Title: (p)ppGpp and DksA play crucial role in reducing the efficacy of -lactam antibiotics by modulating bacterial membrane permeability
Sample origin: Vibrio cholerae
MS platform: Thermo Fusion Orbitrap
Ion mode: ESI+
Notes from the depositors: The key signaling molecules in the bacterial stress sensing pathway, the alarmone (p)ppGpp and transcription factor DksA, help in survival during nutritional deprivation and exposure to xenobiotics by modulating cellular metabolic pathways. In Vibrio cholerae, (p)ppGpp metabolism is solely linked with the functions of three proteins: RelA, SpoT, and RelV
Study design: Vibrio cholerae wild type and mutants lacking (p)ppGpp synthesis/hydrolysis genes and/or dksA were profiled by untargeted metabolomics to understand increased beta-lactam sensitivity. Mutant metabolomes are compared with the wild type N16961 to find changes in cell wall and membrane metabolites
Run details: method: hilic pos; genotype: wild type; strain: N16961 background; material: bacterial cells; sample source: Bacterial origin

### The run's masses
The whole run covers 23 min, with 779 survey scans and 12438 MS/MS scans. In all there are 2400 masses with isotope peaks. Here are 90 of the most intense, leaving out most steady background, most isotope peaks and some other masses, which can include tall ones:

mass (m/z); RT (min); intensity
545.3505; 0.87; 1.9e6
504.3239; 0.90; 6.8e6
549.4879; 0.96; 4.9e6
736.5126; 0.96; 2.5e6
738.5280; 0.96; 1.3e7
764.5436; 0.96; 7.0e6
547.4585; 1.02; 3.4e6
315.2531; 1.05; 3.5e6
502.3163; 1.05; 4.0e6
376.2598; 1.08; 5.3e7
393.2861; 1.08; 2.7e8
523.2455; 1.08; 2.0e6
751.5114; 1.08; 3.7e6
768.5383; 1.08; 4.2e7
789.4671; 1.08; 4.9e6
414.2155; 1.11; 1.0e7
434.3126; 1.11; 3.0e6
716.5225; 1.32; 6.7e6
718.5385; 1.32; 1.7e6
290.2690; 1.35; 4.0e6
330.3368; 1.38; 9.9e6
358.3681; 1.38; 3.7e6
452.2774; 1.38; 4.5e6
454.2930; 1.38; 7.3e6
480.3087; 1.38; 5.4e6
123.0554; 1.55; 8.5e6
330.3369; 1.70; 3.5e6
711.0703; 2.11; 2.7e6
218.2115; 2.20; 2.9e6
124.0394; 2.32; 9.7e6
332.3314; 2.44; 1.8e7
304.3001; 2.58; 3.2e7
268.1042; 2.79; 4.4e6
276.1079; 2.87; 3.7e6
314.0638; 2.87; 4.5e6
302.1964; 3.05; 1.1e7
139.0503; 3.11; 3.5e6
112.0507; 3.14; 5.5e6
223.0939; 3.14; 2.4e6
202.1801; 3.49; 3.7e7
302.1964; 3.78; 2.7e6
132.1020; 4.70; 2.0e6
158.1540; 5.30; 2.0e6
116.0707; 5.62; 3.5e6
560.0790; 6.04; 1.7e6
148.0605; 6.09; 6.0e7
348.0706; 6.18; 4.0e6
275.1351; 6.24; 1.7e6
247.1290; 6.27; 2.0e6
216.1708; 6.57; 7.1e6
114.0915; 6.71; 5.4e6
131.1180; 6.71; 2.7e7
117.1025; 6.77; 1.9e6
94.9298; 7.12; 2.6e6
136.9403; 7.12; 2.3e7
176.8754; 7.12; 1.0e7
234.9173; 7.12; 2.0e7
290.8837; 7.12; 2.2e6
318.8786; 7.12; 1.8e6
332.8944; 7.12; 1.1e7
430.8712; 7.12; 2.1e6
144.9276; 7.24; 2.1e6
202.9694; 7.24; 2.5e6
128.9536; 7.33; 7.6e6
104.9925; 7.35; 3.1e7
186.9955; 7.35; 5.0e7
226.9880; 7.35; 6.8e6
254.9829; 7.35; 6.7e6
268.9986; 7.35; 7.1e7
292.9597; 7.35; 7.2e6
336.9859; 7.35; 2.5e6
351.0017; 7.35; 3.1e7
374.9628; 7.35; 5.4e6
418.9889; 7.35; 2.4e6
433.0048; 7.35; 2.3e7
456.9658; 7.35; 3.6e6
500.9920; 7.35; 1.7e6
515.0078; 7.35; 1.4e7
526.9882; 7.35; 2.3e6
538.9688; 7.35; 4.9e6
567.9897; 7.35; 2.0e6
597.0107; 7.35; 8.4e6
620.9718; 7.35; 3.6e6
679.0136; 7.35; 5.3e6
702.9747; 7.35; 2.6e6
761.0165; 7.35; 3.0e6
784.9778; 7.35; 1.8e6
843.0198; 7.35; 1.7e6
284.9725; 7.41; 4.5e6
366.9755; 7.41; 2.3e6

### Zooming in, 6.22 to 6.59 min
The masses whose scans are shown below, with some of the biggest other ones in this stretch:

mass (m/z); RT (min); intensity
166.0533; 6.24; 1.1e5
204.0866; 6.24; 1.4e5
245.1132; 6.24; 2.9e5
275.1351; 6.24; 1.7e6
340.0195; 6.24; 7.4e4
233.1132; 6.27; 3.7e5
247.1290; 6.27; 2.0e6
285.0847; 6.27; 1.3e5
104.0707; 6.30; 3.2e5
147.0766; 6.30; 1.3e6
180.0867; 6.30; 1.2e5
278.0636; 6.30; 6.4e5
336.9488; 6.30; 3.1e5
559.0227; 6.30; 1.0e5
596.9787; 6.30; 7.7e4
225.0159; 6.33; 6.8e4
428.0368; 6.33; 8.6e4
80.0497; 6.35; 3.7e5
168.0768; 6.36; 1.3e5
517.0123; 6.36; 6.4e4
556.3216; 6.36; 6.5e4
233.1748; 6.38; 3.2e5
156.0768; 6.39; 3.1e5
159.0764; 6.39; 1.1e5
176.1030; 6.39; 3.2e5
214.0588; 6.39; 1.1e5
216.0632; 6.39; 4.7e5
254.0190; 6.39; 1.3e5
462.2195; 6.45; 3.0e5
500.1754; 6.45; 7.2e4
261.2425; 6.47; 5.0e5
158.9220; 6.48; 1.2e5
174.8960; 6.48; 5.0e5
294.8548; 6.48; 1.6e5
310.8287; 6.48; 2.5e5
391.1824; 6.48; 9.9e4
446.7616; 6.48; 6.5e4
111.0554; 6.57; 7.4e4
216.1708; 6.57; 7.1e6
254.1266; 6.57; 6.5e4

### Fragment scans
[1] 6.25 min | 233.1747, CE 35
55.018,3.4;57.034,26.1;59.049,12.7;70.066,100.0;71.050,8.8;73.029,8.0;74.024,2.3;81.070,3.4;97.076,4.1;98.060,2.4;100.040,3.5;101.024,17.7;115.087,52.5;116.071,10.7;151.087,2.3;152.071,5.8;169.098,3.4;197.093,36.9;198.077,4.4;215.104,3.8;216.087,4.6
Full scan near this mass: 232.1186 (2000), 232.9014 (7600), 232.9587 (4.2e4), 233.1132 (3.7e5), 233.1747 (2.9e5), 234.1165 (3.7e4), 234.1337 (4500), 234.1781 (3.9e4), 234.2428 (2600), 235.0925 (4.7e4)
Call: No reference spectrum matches. Formula: undetermined. By mass alone: 73.029 C3H5O2+, 71.050 C4H7O+, 70.066 C4H8N+, 59.049 C3H7O+, 57.034 C3H5O+. The spectrum may be mixed.

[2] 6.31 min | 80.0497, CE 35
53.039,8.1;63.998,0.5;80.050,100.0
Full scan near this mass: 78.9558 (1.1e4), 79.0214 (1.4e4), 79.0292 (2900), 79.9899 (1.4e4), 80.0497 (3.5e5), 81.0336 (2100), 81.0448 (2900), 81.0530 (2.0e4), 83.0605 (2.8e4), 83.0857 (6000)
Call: Ion formula C5H6N+; adduct and structure open.
Peak formulas, by exact mass:
53.039 C4H5+ (loss of HCN)
80.050 precursor

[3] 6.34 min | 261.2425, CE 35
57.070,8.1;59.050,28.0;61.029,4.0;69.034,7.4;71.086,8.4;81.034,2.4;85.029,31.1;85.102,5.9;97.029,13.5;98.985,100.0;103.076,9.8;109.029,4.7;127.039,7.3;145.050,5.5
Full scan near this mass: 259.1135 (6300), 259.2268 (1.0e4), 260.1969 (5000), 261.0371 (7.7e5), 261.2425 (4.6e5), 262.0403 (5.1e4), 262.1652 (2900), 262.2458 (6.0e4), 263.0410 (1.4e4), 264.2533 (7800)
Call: Ion formula C15H33O3+; adduct and structure open. A better scan would help confirm this. Much of the strong signal is not assigned to this ion. The spectrum may be mixed.

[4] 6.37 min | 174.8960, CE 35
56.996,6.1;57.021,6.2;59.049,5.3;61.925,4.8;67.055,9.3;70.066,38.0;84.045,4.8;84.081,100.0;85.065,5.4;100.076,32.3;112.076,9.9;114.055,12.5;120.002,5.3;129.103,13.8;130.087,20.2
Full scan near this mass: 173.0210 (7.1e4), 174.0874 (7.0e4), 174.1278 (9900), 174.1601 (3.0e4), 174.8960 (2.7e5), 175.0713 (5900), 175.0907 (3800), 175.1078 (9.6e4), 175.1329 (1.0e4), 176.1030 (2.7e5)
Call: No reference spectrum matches. Formula: undetermined.

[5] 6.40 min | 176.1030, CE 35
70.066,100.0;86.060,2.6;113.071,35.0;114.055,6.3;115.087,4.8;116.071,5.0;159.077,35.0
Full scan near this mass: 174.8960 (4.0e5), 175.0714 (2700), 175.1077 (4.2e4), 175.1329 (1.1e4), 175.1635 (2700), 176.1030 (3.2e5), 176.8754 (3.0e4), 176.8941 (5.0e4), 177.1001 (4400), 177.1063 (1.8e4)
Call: Level 2: Citrulline | C6H13N3O3 | [M+H]+ | NC(=O)NCCCC(N)C(=O)O. Class: Organic acids and derivatives > Carboxylic acids and derivatives.
Peak formulas, by exact mass:
70.066 C4H8N+
113.071 C5H9N2O+ (loss of CH5NO2)
114.055 C5H8NO2+ (loss of CH6N2O)
115.087 C5H11N2O+ (loss of CH3NO2)
116.071 C5H10NO2+ (*CCCC(N)C(=O)O)
159.077 C6H11N2O3+ (loss of NH3)

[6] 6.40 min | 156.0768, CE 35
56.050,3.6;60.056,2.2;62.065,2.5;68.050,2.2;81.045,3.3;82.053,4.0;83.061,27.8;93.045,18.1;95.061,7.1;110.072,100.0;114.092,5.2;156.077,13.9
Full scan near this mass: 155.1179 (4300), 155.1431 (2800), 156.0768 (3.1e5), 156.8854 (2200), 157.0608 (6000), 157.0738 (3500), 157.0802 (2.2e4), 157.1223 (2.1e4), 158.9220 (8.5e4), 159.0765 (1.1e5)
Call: Level 2: histidine | C6H9N3O2 | [M+H]+ | C(=O)(O)C(N)Cc1cnc[nH]1. Compound class: Carboxylic acids and derivatives.
Peak formulas, by exact mass:
56.050 C3H6N+
68.050 C4H6N+ (loss of C2H4N2O2)
81.045 C4H5N2+ (*Cc1cnc[nH]1)
83.061 C4H7N2+ (*Cc1cnc[nH]1)
93.045 C5H5N2+ (loss of CH5NO2)
95.061 C5H7N2+ (loss of CH3NO2)
110.072 C5H8N3+ histidine immonium
156.077 precursor

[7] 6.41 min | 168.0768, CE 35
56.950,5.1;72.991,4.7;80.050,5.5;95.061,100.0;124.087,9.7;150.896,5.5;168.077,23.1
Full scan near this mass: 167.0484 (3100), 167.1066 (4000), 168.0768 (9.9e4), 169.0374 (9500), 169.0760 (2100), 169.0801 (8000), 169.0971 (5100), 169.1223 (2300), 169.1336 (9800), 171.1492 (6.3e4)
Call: Likely Spinacine, O=C(O)C1Cc2[nH]cnc2CN1 (C7H9N3O2, [M+H]+). Class: Carboxylic acids and derivatives.
Candidates for C7H9N3O2 [M+H]+, with the chance of each:
0.85 Spinacine, O=C(O)C1Cc2[nH]cnc2CN1
0.15 other
Peak formulas, by exact mass:
80.050 C5H6N+ (loss of C2H4N2O2)
95.061 C5H7N2+ (loss of C2H3NO2)
124.087 C6H10N3+ (loss of CO2)
168.077 precursor

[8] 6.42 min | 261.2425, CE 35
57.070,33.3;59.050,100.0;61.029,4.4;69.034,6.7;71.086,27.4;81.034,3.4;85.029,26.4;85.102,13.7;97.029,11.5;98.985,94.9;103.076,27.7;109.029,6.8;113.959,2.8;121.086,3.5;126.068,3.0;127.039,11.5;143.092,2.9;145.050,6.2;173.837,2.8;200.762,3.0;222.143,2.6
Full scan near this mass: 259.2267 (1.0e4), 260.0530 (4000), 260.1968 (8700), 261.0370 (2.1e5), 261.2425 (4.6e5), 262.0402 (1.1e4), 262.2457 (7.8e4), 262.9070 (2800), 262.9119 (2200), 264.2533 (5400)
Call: Tentatively 1-[2-(2-methoxyethoxy)ethoxy]decane, CCCCCCCCCCOCCOCCOC or a related isomer (C15H32O3, [M+H]+). Class: Organooxygen compounds.
Peak formulas, by exact mass:
57.070 C4H9+
59.050 C3H7O+
61.029 C2H5O2+
69.034 C4H5O+
71.086 C5H11+
85.102 C6H13+
103.076 C5H11O2+

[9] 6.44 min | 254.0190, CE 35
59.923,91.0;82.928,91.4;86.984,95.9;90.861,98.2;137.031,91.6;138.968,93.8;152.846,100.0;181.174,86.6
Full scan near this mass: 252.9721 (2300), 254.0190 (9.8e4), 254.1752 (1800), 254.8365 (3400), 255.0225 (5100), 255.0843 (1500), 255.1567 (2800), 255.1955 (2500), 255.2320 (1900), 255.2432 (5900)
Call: Tentative composition C5H14KNO6P+. Another ion of the same compound would help confirm this. Much of the strong signal is not assigned to this ion.

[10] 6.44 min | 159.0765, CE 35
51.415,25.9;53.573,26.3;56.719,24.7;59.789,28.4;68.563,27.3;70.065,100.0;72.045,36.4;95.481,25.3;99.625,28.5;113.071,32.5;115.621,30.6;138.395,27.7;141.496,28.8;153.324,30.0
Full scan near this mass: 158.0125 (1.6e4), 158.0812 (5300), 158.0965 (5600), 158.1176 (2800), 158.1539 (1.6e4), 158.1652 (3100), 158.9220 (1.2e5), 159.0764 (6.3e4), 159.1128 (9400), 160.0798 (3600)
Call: C6H11N2O3+; most likely C6H10N2O3 as [M+H]+. No structure assigned. Much of the strong signal is not assigned to this ion. The spectrum may be mixed.

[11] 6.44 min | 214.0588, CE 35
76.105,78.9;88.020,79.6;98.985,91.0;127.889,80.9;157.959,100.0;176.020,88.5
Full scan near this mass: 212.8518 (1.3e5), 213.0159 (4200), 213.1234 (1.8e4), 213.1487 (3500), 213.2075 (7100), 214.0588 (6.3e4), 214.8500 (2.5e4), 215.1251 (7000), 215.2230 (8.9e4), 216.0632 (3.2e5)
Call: Elutes with scan 5, and the two masses fit one molecule, C6H13N3O3, as [M+H]+ there and [M+K]+ here. The ion is then C6H13KN3O3+.

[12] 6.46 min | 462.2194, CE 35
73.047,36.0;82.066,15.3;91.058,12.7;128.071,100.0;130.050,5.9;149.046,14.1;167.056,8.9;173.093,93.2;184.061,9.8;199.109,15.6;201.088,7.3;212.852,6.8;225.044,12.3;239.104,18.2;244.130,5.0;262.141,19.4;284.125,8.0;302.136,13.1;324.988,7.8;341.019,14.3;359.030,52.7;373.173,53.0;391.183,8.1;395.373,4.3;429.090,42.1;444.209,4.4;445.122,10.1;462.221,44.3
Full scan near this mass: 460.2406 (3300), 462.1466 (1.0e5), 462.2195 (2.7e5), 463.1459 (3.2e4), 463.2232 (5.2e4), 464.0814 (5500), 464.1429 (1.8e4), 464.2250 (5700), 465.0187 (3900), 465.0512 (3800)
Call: Tentatively Ala-gamma-Glu-meso-Dap-Ala, CC(N)C(=O)NC(CCC(=O)NC(CCCC(N)C(=O)O)C(=O)NC(C)C(=O)O)C(=O)O or a related isomer (C18H31N5O9, [M+H]+). Class: Carboxylic acids and derivatives.
Peak formulas, by exact mass:
82.066 C5H8N+
128.071 C6H10NO2+
130.050 C5H8NO3+
167.056 C5H11O6+
173.093 C7H13N2O3+
184.061 C8H10NO4+
199.109 C9H15N2O3+
201.088 C8H13N2O4+
225.044 C13H7NO3+•
239.104 C11H15N2O4+
244.130 C10H18N3O4+
262.141 C10H20N3O5+
284.125 C12H18N3O5+
302.136 C12H20N3O6+
373.173 C15H25N4O7+ (loss of C3H7NO2)
391.183 C15H27N4O8+ (loss of C3H5NO)
462.221 precursor

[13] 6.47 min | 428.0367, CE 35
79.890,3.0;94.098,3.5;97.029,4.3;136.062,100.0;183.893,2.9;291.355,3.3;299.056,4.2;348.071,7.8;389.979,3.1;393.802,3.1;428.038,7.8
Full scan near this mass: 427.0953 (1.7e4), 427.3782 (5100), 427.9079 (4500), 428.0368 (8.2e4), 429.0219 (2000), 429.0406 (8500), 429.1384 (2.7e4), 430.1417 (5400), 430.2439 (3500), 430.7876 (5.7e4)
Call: [M+H]+ of C10H15N5O10P2; best candidate, uncertain: Adenosine 5'-diphosphate, Nc1ncnc2c1ncn2C1OC(COP(=O)(O)OP(=O)(O)O)C(O)C1O. Class: Purine nucleotides.
Candidates for C10H15N5O10P2 [M+H]+, with the chance of each:
0.69 Adenosine 5'-diphosphate, Nc1ncnc2c1ncn2C1OC(COP(=O)(O)OP(=O)(O)O)C(O)C1O
0.05 Adenosine 3',5'-diphosphate, Nc1ncnc2c1ncn2C1OC(COP(=O)(O)O)C(OP(=O)(O)O)C1O
0.26 other
Peak formulas, by exact mass:
97.029 C5H5O2+
136.062 C5H6N5+
348.071 C10H15N5O7P+ (loss of HPO3)
428.038 precursor

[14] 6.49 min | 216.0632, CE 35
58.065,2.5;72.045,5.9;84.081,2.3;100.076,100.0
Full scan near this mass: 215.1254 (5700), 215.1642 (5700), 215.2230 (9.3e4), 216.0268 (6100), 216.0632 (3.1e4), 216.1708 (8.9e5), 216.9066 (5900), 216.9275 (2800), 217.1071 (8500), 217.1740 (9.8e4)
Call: C5H15NO6P+; most likely C5H14NO6P as [M+H]+. No structure assigned. The spectrum may be mixed.
Candidates for C5H14NO6P [M+H]+, with the chance of each:
0.39 CC(NCCOP(=O)(O)O)C(O)O
0.19 glycerol-3-phosphoethanolamine, NCCOP(=O)(O)OCC(O)CO
0.03 glycerylphosphorylethanolamine, O=P(O)(O)N(CCO)CC(O)CO
0.39 other
Peak formulas, by exact mass:
72.045 C3H6NO+
100.076 C5H10NO+

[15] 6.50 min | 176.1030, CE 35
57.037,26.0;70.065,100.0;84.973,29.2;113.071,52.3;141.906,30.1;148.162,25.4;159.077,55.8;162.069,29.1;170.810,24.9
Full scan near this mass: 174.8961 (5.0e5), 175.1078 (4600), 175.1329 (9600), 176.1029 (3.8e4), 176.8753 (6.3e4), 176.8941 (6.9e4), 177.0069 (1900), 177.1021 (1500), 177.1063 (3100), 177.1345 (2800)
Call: [M+H]+ of C6H13N3O3; best candidate, uncertain: Citrulline, NC(=O)NCCCC(N)C(=O)O. Class: Carboxylic acids and derivatives. A better scan would help confirm this.
Candidates for C6H13N3O3 [M+H]+, with the chance of each:
0.57 Citrulline, NC(=O)NCCCC(N)C(=O)O
0.43 other
Peak formulas, by exact mass:
70.065 C4H8N+
113.071 C5H9N2O+ (loss of CH5NO2)
159.077 C6H11N2O3+ (loss of NH3)

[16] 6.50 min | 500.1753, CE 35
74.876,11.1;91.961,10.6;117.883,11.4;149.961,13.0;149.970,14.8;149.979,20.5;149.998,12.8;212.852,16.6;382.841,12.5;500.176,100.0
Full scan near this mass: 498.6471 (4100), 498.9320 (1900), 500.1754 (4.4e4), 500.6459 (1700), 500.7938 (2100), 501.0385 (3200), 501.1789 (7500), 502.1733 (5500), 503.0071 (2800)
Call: Comes out with scan 12, and the two masses fit one molecule, C18H31N5O9, as [M+H]+ there and [M+K]+ here. So this ion is probably C18H31KN5O9+.

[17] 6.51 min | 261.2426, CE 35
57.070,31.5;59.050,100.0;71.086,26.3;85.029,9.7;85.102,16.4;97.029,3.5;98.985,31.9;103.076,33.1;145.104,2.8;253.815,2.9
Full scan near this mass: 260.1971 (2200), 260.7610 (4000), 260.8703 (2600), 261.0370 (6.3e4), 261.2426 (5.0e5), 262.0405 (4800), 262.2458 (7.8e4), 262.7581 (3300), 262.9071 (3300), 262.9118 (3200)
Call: Tentatively 1-[2-(2-methoxyethoxy)ethoxy]decane, CCCCCCCCCCOCCOCCOC or a related isomer (C15H32O3, [M+H]+). Class: Organooxygen compounds.
Peak formulas, by exact mass:
57.070 C4H9+
59.050 C3H7O+
71.086 C5H11+
85.102 C6H13+
103.076 C5H11O2+

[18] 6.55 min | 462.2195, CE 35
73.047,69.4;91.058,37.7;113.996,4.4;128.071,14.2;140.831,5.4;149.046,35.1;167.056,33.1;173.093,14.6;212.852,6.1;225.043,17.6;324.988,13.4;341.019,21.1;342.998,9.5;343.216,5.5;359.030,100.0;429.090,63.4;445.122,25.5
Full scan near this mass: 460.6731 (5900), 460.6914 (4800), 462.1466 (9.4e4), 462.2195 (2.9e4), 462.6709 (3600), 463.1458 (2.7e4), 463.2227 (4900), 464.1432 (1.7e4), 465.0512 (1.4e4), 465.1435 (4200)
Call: Likely siloxane background ion. The spectrum may be mixed.

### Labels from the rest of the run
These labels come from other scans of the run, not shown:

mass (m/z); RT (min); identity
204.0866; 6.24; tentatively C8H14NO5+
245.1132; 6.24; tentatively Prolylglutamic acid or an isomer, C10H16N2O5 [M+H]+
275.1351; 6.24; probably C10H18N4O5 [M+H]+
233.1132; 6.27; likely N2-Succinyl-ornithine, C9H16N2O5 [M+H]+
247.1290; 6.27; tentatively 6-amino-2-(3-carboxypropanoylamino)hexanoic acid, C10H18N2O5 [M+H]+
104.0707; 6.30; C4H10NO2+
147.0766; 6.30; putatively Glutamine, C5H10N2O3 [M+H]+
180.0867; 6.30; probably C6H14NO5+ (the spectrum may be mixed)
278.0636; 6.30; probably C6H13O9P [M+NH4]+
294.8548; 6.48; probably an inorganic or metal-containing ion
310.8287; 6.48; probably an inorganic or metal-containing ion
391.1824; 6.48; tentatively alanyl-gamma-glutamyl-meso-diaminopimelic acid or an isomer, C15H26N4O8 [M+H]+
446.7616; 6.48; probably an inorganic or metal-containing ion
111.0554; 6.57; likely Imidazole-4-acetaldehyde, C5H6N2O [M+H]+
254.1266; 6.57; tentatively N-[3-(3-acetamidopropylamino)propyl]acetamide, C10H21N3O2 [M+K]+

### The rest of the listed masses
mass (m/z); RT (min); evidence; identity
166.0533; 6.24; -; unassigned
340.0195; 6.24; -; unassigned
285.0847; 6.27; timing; probably [M+K]+ of the molecule that gives 247.1290 (C10H18N2O5)
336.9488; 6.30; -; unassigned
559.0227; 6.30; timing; probably [2M+K]+ of the molecule that gives 278.0636 (C6H13O9P)
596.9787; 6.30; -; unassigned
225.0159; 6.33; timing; probably [M+H-2H2O]+ of the molecule that gives 278.0636 (C6H13O9P)
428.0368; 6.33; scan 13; tentatively Adenosine 5'-diphosphate, C10H15N5O10P2 [M+H]+
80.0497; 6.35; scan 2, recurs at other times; C5H6N+ (perhaps background, or a peak's tail)
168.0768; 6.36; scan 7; likely Spinacine, C7H9N3O2 [M+H]+
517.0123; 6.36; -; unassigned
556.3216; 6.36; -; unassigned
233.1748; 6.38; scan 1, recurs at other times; unassigned (perhaps background, or a peak's tail)
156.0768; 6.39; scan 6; putatively histidine, C6H9N3O2 [M+H]+
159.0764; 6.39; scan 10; probably C6H10N2O3 [M+H]+ (the spectrum may be mixed)
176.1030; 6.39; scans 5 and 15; putatively Citrulline, C6H13N3O3 [M+H]+
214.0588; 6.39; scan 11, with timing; probably [M+K]+ of the molecule that gives 176.1030 (putatively Citrulline)
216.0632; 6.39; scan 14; probably C5H14NO6P [M+H]+ (the spectrum may be mixed)
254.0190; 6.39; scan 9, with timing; probably [M+K]+ of the molecule that gives 216.0632 (C5H14NO6P)
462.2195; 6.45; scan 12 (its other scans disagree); tentatively Ala-gamma-Glu-meso-Dap-Ala or an isomer, C18H31N5O9 [M+H]+
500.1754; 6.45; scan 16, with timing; probably [M+K]+ of the molecule that gives 462.2195 (tentatively Ala-gamma-Glu-meso-Dap-Ala or an isomer)
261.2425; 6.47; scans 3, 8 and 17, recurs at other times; tentatively 1-[2-(2-methoxyethoxy)ethoxy]decane or an isomer, C15H32O3 [M+H]+, usually a lab contaminant (perhaps background, or a peak's tail)
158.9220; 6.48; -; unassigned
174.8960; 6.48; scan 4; unassigned
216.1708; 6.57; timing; probably [M+H]+ of the molecule that gives 254.1266 (C10H21N3O2)

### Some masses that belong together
- At 6.27 min, 2 masses probably come from one molecule, tentatively 6-amino-2-(3-carboxypropanoylamino)hexanoic acid (C10H18N2O5): 247.1290 [M+H]+ and 285.0847 [M+K]+.
- At 6.30 min, 3 masses probably come from one molecule, C6H13O9P: 278.0636 [M+NH4]+, 225.0159 [M+H-2H2O]+ and 559.0227 [2M+K]+.
- At 6.39 min, 2 masses probably come from one molecule, putatively Citrulline (C6H13N3O3): 176.1030 [M+H]+ and 214.0588 [M+K]+.
- At 6.39 min, 2 masses probably come from one molecule, C5H14NO6P: 216.0632 [M+H]+ and 254.0190 [M+K]+.
- At 6.45 min, 2 masses probably come from one molecule, tentatively Ala-gamma-Glu-meso-Dap-Ala or an isomer (C18H31N5O9): 462.2195 [M+H]+ and 500.1754 [M+K]+.
- At 6.57 min, 2 masses probably come from one molecule, tentatively N-[3-(3-acetamidopropylamino)propyl]acetamide (C10H21N3O2): 254.1266 [M+K]+ and 216.1708 [M+H]+.